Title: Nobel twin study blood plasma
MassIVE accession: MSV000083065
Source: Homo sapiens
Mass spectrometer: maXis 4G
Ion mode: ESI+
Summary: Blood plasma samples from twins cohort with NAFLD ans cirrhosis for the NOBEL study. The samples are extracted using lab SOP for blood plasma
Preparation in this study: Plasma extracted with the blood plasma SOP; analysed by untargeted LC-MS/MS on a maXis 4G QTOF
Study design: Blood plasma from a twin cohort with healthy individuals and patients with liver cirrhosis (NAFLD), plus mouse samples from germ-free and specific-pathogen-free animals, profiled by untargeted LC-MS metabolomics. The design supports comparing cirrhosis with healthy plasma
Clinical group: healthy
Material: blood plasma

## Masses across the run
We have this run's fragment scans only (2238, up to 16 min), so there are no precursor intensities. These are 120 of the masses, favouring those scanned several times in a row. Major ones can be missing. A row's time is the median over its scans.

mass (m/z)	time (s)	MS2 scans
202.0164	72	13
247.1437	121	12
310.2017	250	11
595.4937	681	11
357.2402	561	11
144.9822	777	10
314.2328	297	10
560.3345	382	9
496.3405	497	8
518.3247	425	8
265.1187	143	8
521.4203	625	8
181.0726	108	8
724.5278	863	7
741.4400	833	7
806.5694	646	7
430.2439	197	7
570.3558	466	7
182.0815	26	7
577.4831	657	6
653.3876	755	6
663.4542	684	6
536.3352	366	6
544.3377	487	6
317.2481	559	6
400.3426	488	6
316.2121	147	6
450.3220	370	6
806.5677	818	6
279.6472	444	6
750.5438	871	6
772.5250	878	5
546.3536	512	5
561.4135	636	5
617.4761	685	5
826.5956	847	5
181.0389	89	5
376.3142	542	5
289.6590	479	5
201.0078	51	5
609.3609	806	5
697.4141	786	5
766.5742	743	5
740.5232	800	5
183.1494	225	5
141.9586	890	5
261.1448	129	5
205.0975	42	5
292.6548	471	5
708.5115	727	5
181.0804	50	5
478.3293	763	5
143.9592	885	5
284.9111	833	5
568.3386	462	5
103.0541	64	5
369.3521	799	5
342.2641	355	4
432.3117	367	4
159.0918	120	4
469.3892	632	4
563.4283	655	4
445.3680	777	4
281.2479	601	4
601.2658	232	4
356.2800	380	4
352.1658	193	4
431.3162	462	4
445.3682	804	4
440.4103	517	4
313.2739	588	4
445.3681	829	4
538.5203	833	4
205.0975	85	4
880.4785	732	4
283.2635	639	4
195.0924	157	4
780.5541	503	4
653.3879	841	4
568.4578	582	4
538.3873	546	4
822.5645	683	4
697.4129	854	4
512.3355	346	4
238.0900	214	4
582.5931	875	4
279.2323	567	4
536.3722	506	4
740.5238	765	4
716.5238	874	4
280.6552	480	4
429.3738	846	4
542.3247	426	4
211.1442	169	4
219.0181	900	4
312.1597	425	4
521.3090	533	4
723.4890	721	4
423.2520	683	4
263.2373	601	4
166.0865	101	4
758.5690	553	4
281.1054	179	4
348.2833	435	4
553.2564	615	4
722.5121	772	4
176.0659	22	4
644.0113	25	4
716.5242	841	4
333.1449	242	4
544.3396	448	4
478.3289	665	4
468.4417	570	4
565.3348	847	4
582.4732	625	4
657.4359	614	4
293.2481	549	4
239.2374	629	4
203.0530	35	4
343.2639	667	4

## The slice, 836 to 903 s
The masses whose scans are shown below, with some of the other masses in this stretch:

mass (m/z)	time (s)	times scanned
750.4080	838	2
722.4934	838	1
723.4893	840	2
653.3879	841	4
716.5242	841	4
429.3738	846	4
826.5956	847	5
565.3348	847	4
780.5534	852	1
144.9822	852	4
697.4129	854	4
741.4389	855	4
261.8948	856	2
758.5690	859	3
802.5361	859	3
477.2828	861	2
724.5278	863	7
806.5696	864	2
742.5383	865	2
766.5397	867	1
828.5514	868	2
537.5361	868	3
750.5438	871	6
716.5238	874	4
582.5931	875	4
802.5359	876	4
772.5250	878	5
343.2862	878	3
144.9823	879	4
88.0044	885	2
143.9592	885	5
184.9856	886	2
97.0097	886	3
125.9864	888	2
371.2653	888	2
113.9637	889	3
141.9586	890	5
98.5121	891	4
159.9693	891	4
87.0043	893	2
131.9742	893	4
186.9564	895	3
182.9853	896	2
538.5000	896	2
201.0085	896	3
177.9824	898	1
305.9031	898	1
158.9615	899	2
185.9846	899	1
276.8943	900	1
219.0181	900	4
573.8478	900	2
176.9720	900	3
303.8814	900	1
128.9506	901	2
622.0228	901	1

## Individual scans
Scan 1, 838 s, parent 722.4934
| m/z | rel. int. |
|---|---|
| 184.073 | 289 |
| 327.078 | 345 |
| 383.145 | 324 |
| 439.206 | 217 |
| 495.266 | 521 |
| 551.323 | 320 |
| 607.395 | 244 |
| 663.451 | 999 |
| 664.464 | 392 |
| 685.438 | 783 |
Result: Best ion formula, uncertain: C44H69NO5P+.

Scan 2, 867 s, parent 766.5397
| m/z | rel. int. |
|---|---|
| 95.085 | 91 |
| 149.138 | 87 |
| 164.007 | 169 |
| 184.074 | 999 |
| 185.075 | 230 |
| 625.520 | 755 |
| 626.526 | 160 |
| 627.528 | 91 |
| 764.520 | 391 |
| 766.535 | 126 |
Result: Composition C43H77NO8P+; not identified further. Confidence 0.99. Class: Glycerophospholipids.
Peak assignments: m/z 766.535 C43H77NO8P+ precursor; m/z 625.520 C41H69O4+; m/z 184.074 C5H15NO4P+; m/z 95.085 C7H11+

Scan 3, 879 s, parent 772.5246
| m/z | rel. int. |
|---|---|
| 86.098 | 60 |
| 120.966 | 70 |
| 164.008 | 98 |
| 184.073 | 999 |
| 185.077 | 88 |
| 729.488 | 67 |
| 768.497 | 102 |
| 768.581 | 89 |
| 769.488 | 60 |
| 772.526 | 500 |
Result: Composition C43H76NNaO7P+; not identified further. Confidence 0.93. Class: Glycerophospholipids. This ion alone may not settle the call.
Peak assignments: m/z 772.526 C43H76NNaO7P+ precursor; m/z 164.008 C2H8NNaO4P+

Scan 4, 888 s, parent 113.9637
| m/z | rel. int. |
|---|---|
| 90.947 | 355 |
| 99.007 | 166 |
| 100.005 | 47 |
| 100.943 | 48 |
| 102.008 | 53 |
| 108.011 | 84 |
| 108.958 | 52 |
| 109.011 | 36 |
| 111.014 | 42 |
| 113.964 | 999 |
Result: Likely iron adduct ion: FeC2H4NO+. A better scan would help confirm this. Confidence 0.95.

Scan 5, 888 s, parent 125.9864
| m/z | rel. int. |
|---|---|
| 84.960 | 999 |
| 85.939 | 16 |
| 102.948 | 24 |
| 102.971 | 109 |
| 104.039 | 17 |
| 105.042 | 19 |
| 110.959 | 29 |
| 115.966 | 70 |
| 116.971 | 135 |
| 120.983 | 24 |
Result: Likely inorganic or metal-containing ion. Confidence 0.80.

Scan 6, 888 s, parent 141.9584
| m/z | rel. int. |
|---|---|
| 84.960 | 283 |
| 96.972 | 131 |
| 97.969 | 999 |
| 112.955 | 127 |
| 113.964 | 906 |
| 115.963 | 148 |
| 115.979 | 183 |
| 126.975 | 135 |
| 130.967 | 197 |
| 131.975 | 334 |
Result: Likely inorganic or metal-containing ion. Confidence 0.80.

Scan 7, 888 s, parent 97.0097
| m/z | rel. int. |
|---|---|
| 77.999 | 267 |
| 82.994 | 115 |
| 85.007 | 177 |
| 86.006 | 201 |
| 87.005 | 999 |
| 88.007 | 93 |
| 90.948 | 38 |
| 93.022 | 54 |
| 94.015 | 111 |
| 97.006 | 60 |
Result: Best ion formula, uncertain: C2H3F2O2+. Some main peaks are unassigned, so the spectrum may be mixed.

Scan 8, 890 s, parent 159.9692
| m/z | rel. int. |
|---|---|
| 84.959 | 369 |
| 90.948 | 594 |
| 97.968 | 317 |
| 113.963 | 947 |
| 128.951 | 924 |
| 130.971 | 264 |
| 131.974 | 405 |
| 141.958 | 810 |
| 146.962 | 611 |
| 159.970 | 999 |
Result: Likely inorganic or metal-containing ion. Confidence 0.65.

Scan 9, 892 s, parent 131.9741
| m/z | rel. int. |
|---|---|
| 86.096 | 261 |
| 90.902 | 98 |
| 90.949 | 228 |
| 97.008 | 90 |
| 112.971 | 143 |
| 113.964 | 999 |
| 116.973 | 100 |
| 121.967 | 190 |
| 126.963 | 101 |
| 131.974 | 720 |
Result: Likely inorganic or metal-containing ion. Confidence 0.80.

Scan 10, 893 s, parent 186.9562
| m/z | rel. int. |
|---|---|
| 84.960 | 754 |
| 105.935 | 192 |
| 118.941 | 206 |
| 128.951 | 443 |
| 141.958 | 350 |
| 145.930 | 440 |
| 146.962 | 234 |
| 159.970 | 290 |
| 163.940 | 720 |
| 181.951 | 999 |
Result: Likely inorganic or metal-containing ion. Confidence 0.80.

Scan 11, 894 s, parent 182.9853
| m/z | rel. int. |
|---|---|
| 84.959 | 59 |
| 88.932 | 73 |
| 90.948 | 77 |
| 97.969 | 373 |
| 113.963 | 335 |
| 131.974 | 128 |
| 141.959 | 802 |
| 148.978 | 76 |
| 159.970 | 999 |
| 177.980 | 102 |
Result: Likely inorganic or metal-containing ion. Confidence 0.80.

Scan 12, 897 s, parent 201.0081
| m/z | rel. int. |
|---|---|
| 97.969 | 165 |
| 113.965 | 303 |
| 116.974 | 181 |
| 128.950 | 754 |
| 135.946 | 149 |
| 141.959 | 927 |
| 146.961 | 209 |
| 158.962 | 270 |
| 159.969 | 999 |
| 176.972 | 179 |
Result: Likely inorganic or metal-containing ion. Confidence 0.80.

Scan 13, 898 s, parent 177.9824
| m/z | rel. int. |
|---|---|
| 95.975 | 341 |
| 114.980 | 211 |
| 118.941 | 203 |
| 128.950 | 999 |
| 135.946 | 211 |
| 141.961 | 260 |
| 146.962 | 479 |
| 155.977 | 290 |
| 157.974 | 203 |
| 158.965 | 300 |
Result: Likely inorganic or metal-containing ion. Confidence 0.65.

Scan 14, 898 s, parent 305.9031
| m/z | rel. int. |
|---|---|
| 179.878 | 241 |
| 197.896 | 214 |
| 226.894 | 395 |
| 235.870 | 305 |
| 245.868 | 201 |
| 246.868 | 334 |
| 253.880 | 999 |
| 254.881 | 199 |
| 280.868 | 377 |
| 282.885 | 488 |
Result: Likely inorganic or metal-containing ion. Confidence 0.65.

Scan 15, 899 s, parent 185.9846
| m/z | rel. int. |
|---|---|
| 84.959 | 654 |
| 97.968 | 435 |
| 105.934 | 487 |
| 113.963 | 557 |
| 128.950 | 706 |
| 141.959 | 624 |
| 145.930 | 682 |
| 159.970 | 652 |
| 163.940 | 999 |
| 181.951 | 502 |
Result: Likely inorganic or metal-containing ion. Confidence 0.80.

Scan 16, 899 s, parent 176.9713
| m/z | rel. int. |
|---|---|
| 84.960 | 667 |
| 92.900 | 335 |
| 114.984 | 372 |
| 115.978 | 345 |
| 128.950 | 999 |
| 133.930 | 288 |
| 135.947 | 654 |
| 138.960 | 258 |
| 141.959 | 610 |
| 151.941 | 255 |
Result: Best ion formula, uncertain: CH7O6P2+. Some main peaks are unassigned, so the spectrum may be mixed.

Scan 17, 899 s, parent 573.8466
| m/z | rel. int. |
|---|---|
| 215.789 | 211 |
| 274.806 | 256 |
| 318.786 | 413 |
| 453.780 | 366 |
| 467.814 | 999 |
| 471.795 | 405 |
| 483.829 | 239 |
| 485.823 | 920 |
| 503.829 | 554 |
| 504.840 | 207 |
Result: Likely inorganic or metal-containing ion. Confidence 0.65.

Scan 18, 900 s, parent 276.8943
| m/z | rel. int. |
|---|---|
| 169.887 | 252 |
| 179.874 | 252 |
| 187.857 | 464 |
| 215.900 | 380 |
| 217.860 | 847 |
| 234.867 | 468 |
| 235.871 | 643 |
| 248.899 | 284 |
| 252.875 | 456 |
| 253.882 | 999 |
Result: Likely inorganic or metal-containing ion. Confidence 0.65.

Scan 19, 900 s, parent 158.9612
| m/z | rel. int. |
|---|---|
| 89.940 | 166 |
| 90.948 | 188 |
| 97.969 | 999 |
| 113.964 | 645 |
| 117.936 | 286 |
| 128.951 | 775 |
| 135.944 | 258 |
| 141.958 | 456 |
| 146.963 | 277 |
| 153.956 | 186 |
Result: Likely inorganic or metal-containing ion. Confidence 0.80.

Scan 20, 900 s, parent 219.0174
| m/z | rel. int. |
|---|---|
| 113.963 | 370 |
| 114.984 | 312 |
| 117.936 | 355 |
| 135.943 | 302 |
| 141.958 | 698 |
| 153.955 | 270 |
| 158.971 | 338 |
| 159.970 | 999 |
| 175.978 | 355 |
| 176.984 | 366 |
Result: Likely inorganic or metal-containing ion. Confidence 0.65.

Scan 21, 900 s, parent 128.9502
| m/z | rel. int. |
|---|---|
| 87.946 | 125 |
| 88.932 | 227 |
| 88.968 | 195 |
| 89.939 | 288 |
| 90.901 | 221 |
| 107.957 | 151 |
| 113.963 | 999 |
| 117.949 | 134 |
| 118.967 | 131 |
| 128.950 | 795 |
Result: Likely inorganic or metal-containing ion. Confidence 0.65.

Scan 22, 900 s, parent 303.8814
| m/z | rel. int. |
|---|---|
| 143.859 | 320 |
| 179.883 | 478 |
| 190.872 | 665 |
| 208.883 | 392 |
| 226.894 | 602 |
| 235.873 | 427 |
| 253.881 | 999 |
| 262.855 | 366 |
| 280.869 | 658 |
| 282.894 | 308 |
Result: Likely inorganic or metal-containing ion. Confidence 0.65.

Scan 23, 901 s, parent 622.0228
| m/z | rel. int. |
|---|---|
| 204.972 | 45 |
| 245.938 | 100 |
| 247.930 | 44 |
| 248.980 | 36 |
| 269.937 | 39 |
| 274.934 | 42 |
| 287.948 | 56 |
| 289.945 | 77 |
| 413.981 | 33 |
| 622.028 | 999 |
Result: Likely inorganic or metal-containing ion. Confidence 0.65.

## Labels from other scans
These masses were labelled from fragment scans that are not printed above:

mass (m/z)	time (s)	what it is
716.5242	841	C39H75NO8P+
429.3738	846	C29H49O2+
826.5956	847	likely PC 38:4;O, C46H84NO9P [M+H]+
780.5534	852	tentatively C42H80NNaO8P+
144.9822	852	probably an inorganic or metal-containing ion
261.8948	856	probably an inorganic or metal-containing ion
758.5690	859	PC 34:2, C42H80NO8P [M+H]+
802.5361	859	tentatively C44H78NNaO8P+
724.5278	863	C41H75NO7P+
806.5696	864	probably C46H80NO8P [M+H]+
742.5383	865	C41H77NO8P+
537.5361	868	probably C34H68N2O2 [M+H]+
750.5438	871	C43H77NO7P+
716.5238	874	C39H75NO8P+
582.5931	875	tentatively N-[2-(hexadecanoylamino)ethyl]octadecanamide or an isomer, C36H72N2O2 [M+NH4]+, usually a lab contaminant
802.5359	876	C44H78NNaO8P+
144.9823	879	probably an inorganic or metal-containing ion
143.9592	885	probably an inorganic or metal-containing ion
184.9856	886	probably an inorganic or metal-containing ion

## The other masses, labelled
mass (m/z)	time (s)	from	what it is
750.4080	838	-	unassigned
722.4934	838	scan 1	tentatively C44H69NO5P+
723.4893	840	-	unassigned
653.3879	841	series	likely a PEG-type polymer or detergent, one of a series 44.026 Da apart in neutral mass
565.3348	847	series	likely a PEG-type polymer or detergent, one of a series 44.026 Da apart in neutral mass
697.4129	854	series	likely a PEG-type polymer or detergent, one of a series 44.026 Da apart in neutral mass
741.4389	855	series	likely a PEG-type polymer or detergent, one of a series 44.026 Da apart in neutral mass
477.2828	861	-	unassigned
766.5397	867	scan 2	C43H77NO8P+
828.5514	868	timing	probably [M+Na]+ of the molecule that gives 806.5696 (C46H80NO8P)
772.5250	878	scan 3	probably C43H76NNaO7P+
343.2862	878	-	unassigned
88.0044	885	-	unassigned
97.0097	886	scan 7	tentatively C2H3F2O2+ (the spectrum may be mixed)
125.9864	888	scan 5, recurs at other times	probably an inorganic or metal-containing ion (perhaps background, or a peak's tail)
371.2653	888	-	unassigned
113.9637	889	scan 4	probably an iron adduct ion
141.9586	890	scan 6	probably an inorganic or metal-containing ion
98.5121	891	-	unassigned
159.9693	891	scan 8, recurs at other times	probably an inorganic or metal-containing ion (perhaps background, or a peak's tail)
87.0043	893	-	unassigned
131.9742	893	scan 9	probably an inorganic or metal-containing ion
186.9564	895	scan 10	probably an inorganic or metal-containing ion
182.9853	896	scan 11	probably an inorganic or metal-containing ion
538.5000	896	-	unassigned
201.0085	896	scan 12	probably an inorganic or metal-containing ion
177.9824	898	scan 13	probably an inorganic or metal-containing ion
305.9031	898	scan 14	probably an inorganic or metal-containing ion
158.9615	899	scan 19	probably an inorganic or metal-containing ion
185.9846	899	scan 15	probably an inorganic or metal-containing ion
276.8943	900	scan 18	probably an inorganic or metal-containing ion
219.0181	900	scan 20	probably an inorganic or metal-containing ion
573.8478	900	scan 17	probably an inorganic or metal-containing ion
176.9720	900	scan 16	tentatively CH7O6P2+ (the spectrum may be mixed)
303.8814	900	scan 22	probably an inorganic or metal-containing ion
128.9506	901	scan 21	probably an inorganic or metal-containing ion
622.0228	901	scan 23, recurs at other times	probably an inorganic or metal-containing ion (perhaps background, or a peak's tail)

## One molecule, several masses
- At 864 s, 2 masses probably come from one molecule, C46H80NO8P: 806.5696 [M+H]+ and 828.5514 [M+Na]+.